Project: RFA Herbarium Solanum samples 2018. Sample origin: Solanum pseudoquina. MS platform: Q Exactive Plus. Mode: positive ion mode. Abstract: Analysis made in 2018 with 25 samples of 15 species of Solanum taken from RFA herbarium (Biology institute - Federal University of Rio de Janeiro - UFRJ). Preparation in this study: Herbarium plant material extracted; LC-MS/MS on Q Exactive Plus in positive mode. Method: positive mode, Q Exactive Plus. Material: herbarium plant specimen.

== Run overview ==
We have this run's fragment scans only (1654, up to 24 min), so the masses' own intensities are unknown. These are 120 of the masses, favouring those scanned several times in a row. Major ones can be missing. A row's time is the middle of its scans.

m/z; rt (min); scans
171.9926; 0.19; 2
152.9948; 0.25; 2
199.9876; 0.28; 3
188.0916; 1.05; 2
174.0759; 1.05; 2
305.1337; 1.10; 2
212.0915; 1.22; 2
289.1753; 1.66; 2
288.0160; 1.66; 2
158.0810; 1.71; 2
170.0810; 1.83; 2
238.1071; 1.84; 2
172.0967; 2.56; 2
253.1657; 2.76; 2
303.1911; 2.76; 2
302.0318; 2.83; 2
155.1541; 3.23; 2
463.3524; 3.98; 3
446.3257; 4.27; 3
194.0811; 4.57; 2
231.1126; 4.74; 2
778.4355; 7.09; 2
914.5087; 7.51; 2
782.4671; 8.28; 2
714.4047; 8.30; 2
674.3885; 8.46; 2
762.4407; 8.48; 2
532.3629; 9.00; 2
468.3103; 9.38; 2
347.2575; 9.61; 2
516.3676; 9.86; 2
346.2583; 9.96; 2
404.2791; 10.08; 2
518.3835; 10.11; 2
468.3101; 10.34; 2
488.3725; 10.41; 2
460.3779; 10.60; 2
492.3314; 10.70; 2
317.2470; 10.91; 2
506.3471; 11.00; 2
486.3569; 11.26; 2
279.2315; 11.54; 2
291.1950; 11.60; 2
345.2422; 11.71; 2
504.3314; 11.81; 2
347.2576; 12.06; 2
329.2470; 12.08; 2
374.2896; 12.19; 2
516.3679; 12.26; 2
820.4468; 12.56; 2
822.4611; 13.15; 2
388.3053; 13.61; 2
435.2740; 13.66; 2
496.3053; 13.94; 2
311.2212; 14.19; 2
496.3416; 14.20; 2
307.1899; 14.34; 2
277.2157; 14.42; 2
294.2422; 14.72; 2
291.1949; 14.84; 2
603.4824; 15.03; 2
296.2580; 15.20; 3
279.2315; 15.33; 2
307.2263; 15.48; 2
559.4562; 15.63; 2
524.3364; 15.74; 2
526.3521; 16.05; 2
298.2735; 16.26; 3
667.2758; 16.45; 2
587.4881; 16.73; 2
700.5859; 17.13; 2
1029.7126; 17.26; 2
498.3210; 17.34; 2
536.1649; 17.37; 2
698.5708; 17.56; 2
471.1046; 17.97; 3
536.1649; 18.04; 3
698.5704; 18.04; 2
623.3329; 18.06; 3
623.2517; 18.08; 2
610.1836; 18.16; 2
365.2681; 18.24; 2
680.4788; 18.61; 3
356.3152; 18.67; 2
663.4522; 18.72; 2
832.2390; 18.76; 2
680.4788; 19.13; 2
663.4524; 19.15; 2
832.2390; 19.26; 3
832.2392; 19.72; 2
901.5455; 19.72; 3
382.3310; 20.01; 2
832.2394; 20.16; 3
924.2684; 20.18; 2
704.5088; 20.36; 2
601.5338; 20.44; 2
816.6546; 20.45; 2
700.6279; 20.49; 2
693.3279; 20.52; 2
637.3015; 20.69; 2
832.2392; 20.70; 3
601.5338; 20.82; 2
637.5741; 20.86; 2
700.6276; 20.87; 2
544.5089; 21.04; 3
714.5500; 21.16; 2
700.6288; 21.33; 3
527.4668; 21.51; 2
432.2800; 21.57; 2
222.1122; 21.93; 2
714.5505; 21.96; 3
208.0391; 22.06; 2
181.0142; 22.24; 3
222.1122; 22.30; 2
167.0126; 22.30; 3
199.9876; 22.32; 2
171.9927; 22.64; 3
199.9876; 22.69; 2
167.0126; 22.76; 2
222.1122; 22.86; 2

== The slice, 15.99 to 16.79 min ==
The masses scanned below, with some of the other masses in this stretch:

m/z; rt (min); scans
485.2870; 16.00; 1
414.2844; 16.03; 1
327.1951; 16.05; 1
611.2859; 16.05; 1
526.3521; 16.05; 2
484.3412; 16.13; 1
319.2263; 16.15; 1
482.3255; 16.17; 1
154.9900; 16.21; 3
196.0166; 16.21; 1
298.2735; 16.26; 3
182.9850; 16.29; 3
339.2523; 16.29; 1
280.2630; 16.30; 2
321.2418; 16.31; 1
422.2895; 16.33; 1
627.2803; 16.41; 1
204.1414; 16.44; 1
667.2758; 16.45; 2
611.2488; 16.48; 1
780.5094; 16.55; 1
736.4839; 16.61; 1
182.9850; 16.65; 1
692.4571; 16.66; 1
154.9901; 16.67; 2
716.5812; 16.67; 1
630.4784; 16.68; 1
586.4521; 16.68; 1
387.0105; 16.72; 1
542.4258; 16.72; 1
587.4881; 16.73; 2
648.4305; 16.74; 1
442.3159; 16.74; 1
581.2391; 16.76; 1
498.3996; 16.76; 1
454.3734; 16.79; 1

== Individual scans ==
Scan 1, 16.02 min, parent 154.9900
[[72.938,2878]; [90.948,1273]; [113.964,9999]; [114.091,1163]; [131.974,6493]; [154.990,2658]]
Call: Likely inorganic or metal-containing ion.

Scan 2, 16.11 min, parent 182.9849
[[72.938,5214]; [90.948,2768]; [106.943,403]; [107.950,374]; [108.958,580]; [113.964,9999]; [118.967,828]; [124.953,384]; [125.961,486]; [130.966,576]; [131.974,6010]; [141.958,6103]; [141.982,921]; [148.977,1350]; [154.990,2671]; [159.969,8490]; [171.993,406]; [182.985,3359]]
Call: Likely inorganic or metal-containing ion.

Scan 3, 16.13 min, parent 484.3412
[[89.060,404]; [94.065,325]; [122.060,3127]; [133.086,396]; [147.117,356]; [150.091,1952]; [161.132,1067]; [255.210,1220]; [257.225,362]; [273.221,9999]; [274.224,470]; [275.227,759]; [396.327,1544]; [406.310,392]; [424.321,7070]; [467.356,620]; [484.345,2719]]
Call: The ion is C30H46NO4+.
Peak formulas, by exact mass: 122.060 = C7H8NO+; 150.091 = C9H12NO+; 161.132 = C12H17+; 255.210 = C19H27+; 273.221 = C19H29O+; 396.327 = C27H42NO+ (loss of C3H4O3); 424.321 = C28H42NO2+ (loss of C2H4O2); 484.345 = C30H46NO4+ precursor

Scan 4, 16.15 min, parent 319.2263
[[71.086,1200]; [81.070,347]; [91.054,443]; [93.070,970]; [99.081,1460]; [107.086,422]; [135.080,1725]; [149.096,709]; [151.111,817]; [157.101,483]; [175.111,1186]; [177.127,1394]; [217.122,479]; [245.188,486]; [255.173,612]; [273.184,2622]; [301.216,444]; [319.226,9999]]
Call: The ion is C20H31O3+.
Peak formulas, by exact mass: 71.086 = C5H11+; 81.070 = C6H9+; 91.054 = C7H7+; 93.070 = C7H9+; 99.081 = C6H11O+; 107.086 = C8H11+; 135.080 = C9H11O+ (loss of C11H20O2); 149.096 = C10H13O+ (loss of C10H18O2); 151.111 = C10H15O+ (loss of C10H16O2); 157.101 = C12H13+ (loss of C8H18O3); 175.111 = C12H15O+ (loss of C8H16O2); 177.127 = C12H17O+ (loss of C8H14O2); 217.122 = C14H17O2+ (loss of C6H14O); 255.173 = C18H23O+; 273.184 = C18H25O2+ (loss of C2H6O); 301.216 = C20H29O2+ (loss of H2O); 319.226 = C20H31O3+ precursor

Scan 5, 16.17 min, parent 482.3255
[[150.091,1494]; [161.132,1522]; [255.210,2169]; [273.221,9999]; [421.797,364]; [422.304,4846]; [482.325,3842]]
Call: C30H44NO4+; most likely C30H43NO4 as [M+H]+. No structure assigned. Likely class: Steroids and steroid derivatives.
Peak formulas, by exact mass: 150.091 = C9H12NO+; 161.132 = C12H17+; 255.210 = C19H27+; 273.221 = C19H29O+; 422.304 = C28H40NO2+ (loss of C2H4O2); 482.325 = C30H44NO4+ precursor

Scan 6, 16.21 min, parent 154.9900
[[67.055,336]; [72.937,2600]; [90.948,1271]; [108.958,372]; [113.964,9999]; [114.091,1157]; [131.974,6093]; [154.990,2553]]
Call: Likely inorganic or metal-containing ion.

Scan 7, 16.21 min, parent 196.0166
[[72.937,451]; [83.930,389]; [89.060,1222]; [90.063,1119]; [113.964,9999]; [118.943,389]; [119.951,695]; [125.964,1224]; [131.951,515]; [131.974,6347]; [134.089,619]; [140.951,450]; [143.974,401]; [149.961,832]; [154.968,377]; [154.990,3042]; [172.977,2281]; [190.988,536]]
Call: Likely inorganic or metal-containing ion.

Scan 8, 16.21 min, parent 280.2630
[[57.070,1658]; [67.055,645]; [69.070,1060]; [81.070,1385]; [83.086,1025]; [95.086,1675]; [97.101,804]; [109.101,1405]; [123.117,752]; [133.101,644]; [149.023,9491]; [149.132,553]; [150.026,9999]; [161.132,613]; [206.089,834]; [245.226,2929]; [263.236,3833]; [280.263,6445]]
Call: The ion is C18H34NO+.

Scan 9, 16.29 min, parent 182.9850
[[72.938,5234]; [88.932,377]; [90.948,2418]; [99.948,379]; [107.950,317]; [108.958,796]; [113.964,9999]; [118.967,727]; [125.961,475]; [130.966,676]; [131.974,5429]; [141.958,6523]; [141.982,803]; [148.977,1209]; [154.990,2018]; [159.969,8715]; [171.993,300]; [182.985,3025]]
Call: Likely inorganic or metal-containing ion.

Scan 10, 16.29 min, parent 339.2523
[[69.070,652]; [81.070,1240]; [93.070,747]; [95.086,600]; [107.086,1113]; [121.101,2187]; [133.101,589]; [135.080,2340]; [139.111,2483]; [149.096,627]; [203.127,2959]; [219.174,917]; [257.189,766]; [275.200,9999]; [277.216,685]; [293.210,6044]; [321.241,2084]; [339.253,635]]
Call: The ion is C20H35O4+.
Peak formulas, by exact mass: 69.070 = C5H9+; 81.070 = C6H9+; 93.070 = C7H9+; 95.086 = C7H11+; 107.086 = C8H11+; 121.101 = C9H13+; 133.101 = C10H13+; 135.080 = C9H11O+; 139.111 = C9H15O+; 149.096 = C10H13O+ (loss of C10H22O3); 203.127 = C10H19O4+ (loss of C10H16); 219.174 = C15H23O+ (loss of C5H12O3); 257.189 = C18H25O+; 275.200 = C18H27O2+; 277.216 = C18H29O2+ (loss of C2H6O2); 293.210 = C18H29O3+ (loss of C2H6O); 321.241 = C20H33O3+ (loss of H2O); 339.253 = C20H35O4+ precursor

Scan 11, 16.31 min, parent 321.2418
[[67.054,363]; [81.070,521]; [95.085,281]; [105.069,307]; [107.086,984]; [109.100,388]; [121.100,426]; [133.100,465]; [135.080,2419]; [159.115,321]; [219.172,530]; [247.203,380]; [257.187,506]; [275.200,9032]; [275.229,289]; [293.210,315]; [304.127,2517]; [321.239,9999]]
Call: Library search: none. Formula candidates: C20H33O3+ 0.90. Under C20H33O3+: peaks explained: 275.200 C18H27O2+, 135.080 C9H11O+, 133.100 C10H13+, 121.100 C9H13+, 109.100 C8H13+, 107.086 C8H11+, 81.070 C6H9+, 67.054 C5H7+. Precursor loses C2H6O to 275.200.

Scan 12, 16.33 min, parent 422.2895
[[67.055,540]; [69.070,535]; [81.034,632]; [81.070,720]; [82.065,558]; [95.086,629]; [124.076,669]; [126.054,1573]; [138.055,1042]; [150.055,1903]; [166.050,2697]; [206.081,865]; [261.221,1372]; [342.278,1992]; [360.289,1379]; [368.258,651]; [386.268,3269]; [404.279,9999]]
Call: The ion is C24H40NO5+.
Peak formulas, by exact mass: 67.055 = C5H7+; 69.070 = C5H9+; 81.034 = C5H5O+; 81.070 = C6H9+; 82.065 = C5H8N+; 95.086 = C7H11+; 124.076 = C7H10NO+; 126.054 = C6H8NO2+; 138.055 = C7H8NO2+; 150.055 = C8H8NO2+; 166.050 = C8H8NO3+; 206.081 = C11H12NO3+; 261.221 = C18H29O+ (loss of C6H11NO4); 342.278 = C23H36NO+ (loss of CH4O4); 360.289 = C23H38NO2+ (loss of CH2O3); 368.258 = C24H34NO2+ (loss of 3 H2O); 386.268 = C24H36NO3+ (loss of 2 H2O); 404.279 = C24H38NO4+ (loss of H2O)

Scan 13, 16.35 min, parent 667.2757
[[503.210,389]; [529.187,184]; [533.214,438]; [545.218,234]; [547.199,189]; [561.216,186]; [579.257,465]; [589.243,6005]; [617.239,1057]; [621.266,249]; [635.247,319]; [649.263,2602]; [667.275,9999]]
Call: C37H39N4O8+; most likely C37H38N4O8 as [M+H]+. No structure assigned. Likely class: Tetrapyrroles and derivatives.
Peak formulas, by exact mass: 503.210 = C36H27N2O+; 589.243 = C35H33N4O5+ (loss of C2H6O3); 617.239 = C36H33N4O6+; 649.263 = C37H37N4O7+ (loss of H2O); 667.275 = C37H39N4O8+ precursor

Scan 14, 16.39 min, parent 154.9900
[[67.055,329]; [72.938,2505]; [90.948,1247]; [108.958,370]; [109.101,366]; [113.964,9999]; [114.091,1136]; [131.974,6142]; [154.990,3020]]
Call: Likely inorganic or metal-containing ion.

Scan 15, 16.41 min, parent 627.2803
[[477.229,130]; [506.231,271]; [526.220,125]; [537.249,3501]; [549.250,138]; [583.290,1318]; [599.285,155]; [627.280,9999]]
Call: C35H39N4O7+; most likely C35H38N4O7 as [M+H]+. No structure assigned.
Structure candidates for C35H38N4O7 [M+H]+, most likely first: 0.42 CCC1c2cc3[nH]c4c(c3C)C(=O)C(O)(C(=O)OC)c4c3nc(cc4[nH]c(cc(n2)C1C)c(C(C)=O)c4C)C(C)C3CCC(=O)O; 0.58 not listed
Peak formulas, by exact mass: 537.249 = C32H33N4O4+ (loss of C3H6O3); 583.290 = C34H39N4O5+ (loss of CO2); 599.285 = C34H39N4O6+ (loss of CO); 627.280 = C35H39N4O7+ precursor

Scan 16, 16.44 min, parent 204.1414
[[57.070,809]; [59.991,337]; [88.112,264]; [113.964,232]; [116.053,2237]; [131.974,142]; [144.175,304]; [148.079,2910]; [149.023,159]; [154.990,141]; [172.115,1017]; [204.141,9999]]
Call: [M+H]+ of C10H21NOS; best candidate, uncertain: O-methyl N,N-dibutylcarbamothioate, CCCCN(CCCC)C(=S)OC. Likely class: Organonitrogen compounds.
Structure candidates for C10H21NOS [M+H]+, most likely first: 0.69 O-methyl N,N-dibutylcarbamothioate, CCCCN(CCCC)C(=S)OC; 0.31 not listed
Peak formulas, by exact mass: 57.070 = C4H9+ (loss of C6H13NOS); 59.991 = CH2NS+ (loss of C9H20O); 88.112 = C5H14N+ (loss of C5H8OS); 116.053 = C5H10NS+ (loss of C5H12O); 144.175 = C9H22N+ (loss of COS); 148.079 = C6H14NOS+ (loss of C4H8); 172.115 = C9H18NS+ (loss of CH4O); 204.141 = C10H22NOS+ precursor

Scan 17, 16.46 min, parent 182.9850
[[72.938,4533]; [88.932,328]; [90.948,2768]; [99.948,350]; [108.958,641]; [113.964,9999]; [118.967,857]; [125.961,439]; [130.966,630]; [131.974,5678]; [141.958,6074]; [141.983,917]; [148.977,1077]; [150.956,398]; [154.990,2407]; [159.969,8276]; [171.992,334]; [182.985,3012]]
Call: Likely inorganic or metal-containing ion.

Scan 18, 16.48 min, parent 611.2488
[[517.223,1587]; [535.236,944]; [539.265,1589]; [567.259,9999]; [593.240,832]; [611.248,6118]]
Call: C34H35N4O7+; most likely C34H34N4O7 as [M+H]+. No structure assigned. Likely class: Tetrapyrroles and derivatives.
Peak formulas, by exact mass: 539.265 = C32H35N4O4+ (loss of C2O3); 567.259 = C33H35N4O5+ (loss of CO2); 593.240 = C34H33N4O6+ (loss of H2O); 611.248 = C34H35N4O7+ precursor

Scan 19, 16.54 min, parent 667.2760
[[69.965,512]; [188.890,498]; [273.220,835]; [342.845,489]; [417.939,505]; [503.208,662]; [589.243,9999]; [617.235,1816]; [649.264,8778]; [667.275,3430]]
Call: C37H39N4O8+; most likely C37H38N4O8 as [M+H]+. No structure assigned. Likely class: Tetrapyrroles and derivatives.
Peak formulas, by exact mass: 273.220 = C19H29O+; 503.208 = C31H27N4O3+ (loss of C6H12O5); 589.243 = C35H33N4O5+ (loss of C2H6O3); 649.264 = C37H37N4O7+ (loss of H2O); 667.275 = C37H39N4O8+ precursor

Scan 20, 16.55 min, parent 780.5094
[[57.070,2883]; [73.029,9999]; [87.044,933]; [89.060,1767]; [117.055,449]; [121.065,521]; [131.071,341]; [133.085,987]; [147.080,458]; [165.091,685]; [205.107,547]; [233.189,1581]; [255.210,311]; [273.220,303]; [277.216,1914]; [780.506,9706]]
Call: C39H74NO14+; most likely C39H70O14 as [M+NH4]+. No structure assigned.
Structure candidates for C39H70O14 [M+NH4]+, most likely first: 0.07 CC(C)(C)CC(C)(C)c1ccc(OCCOCCOCCOCCOCCOCCOCCOCCOCCOCCOCCOCCOC=O)cc1 (in silico); 0.06 CCCCCCCCc1ccc(OCCOCCOCCOCCOCCOCCOCCOCCOCCOCCOCCOCCC(=O)O)cc1; 0.04 CCCCCCCCc1ccc(OCCOCCOCCOCCOCCOCCOCCOCCOCCOCCOCCOCC(=O)OC)cc1; 0.83 not listed
Peak formulas, by exact mass: 57.070 = C4H9+; 73.029 = C3H5O2+; 87.044 = C4H7O2+; 89.060 = C4H9O2+; 117.055 = C5H9O3+; 121.065 = C8H9O+; 133.085 = C6H13O3+; 147.080 = C10H11O+; 165.091 = C10H13O2+; 205.107 = C9H17O5+; 233.189 = C16H25O+; 277.216 = C18H29O2+; 780.506 = C39H74NO14+ precursor

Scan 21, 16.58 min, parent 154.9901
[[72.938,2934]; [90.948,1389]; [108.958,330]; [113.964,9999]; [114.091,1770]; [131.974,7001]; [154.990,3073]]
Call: Likely inorganic or metal-containing ion.

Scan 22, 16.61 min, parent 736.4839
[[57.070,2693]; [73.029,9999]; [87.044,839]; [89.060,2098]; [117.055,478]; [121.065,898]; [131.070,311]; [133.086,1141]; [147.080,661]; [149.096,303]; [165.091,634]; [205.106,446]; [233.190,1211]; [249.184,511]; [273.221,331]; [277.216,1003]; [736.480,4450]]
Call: C37H70NO13+; most likely C37H66O13 as [M+NH4]+. No structure assigned. Likely class: Benzene and substituted derivatives.
Structure candidates for C37H66O13 [M+NH4]+, most likely first: 0.13 CC(C)(C)CC(C)(C)c1ccc(OCCOCCOCCOCCOCCOCCOCCOCCOCCOCCOCCOC=O)cc1 (in silico); 0.03 CCCCCCCCc1ccc(OCCOCCOCCOCCOCCOCCOCCOCCOCCOCCOCC(=O)OC)cc1; 0.84 not listed
Peak formulas, by exact mass: 57.070 = C4H9+; 73.029 = C3H5O2+; 87.044 = C4H7O2+; 89.060 = C4H9O2+; 117.055 = C5H9O3+; 121.065 = C8H9O+; 133.086 = C6H13O3+; 147.080 = C10H11O+; 165.091 = C10H13O2+; 205.106 = C9H17O5+; 233.190 = C16H25O+; 249.184 = C16H25O2+; 277.216 = C18H29O2+; 736.480 = C37H70NO13+ precursor

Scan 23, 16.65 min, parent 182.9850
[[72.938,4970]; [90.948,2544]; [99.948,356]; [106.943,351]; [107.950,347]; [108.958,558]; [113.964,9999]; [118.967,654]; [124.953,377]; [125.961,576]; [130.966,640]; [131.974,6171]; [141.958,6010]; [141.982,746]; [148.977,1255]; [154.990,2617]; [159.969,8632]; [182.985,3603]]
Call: Likely inorganic or metal-containing ion.

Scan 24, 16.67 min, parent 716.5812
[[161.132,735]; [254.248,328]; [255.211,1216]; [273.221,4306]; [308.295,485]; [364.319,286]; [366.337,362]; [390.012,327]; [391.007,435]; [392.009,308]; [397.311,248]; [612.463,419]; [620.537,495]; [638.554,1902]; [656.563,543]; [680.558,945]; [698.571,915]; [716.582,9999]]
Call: Best ion formula, uncertain: C44H78NO6+.
Peak formulas, by exact mass: 161.132 = C12H17+; 254.248 = C16H32NO+; 255.211 = C19H27+; 273.221 = C19H29O+; 308.295 = C20H38NO+; 366.337 = C23H44NO2+; 620.537 = C39H72O5+•; 698.571 = C44H76NO5+ (loss of H2O); 716.582 = C44H78NO6+ precursor

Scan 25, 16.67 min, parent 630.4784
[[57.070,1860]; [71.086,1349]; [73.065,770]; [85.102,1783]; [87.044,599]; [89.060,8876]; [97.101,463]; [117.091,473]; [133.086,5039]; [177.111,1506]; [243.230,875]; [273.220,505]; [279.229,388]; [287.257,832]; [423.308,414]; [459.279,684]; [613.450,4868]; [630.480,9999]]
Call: [M+NH4]+ of C31H64O11; a weak lead is CCCCCCCCCCCOCCOCCOCCOCCOCCOCCOCCOCCOCCOCCO or something close to it. Likely class: Organooxygen compounds.
Peak formulas, by exact mass: 57.070 = C4H9+; 71.086 = C5H11+; 73.065 = C4H9O+; 85.102 = C6H13+; 87.044 = C4H7O2+; 89.060 = C4H9O2+; 97.101 = C7H13+; 117.091 = C6H13O2+; 133.086 = C6H13O3+; 177.111 = C8H17O4+; 273.220 = C19H29O+; 287.257 = C17H35O3+; 459.279 = C20H43O11+ (loss of C11H25N); 613.450 = C31H65O11+ (loss of NH3); 630.480 = C31H68NO11+ precursor

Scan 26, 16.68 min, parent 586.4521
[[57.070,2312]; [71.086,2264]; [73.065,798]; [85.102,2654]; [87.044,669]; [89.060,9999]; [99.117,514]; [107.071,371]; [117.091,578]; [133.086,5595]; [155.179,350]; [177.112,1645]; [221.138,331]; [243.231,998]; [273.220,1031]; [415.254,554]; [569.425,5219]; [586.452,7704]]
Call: [M+NH4]+ of C29H60O10; a weak lead is CCCCCCCCCCCOCCOCCOCCOCCOCCOCCOCCOCCOCCO or something close to it. Likely class: Organooxygen compounds.
Peak formulas, by exact mass: 57.070 = C4H9+; 71.086 = C5H11+; 73.065 = C4H9O+; 85.102 = C6H13+; 87.044 = C4H7O2+; 89.060 = C4H9O2+; 99.117 = C7H15+; 117.091 = C6H13O2+; 133.086 = C6H13O3+; 177.112 = C8H17O4+; 243.231 = C15H31O2+; 273.220 = C19H29O+; 415.254 = C18H39O10+ (loss of C11H25N); 569.425 = C29H61O10+ (loss of NH3); 586.452 = C29H64NO10+ precursor

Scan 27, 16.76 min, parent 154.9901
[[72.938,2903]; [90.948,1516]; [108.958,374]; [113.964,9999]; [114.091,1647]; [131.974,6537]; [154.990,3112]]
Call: Likely inorganic or metal-containing ion.

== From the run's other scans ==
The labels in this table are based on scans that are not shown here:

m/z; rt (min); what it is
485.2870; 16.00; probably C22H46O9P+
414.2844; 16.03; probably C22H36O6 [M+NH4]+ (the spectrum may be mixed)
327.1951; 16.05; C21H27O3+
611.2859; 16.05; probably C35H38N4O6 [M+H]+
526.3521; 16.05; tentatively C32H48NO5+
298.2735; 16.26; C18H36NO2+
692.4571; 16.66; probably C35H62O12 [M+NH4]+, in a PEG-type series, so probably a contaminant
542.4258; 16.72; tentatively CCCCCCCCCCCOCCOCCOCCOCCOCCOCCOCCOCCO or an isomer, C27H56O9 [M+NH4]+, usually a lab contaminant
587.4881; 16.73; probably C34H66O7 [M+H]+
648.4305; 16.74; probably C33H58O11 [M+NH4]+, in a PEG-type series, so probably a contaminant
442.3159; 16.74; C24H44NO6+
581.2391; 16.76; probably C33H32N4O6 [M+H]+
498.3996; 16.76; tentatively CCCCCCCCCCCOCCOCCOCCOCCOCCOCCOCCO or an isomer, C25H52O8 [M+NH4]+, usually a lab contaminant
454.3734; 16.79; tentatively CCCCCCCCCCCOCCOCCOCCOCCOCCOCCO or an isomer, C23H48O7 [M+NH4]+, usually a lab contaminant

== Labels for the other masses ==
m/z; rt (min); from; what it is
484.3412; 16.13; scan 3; C30H46NO4+
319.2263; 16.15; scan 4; C20H31O3+
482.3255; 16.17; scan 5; probably C30H43NO4 [M+H]+
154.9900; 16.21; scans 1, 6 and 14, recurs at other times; probably an inorganic or metal-containing ion (perhaps background, or a peak's tail)
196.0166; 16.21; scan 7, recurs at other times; probably an inorganic or metal-containing ion (perhaps background, or a peak's tail)
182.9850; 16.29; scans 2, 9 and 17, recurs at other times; probably an inorganic or metal-containing ion (perhaps background, or a peak's tail)
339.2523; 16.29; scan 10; C20H35O4+
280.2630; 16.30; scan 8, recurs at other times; probably C18H34NO+ (perhaps background, or a peak's tail)
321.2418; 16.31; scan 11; no label
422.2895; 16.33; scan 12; C24H40NO5+
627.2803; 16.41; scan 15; probably C35H38N4O7 [M+H]+
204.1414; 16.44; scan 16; tentatively O-methyl N,N-dibutylcarbamothioate, C10H21NOS [M+H]+, usually a lab contaminant
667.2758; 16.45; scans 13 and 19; probably C37H38N4O8 [M+H]+
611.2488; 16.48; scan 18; probably C34H34N4O7 [M+H]+
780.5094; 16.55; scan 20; probably C39H70O14 [M+NH4]+, in a PEG-type series, so probably a contaminant
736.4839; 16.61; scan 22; probably C37H66O13 [M+NH4]+, in a PEG-type series, so probably a contaminant
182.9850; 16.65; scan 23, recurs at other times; probably an inorganic or metal-containing ion (perhaps background, or a peak's tail)
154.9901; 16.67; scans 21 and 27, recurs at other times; probably an inorganic or metal-containing ion (perhaps background, or a peak's tail)
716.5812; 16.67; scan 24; tentatively C44H78NO6+
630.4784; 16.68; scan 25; tentatively CCCCCCCCCCCOCCOCCOCCOCCOCCOCCOCCOCCOCCOCCO or an isomer, C31H64O11 [M+NH4]+, usually a lab contaminant
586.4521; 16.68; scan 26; tentatively CCCCCCCCCCCOCCOCCOCCOCCOCCOCCOCCOCCOCCO or an isomer, C29H60O10 [M+NH4]+, usually a lab contaminant
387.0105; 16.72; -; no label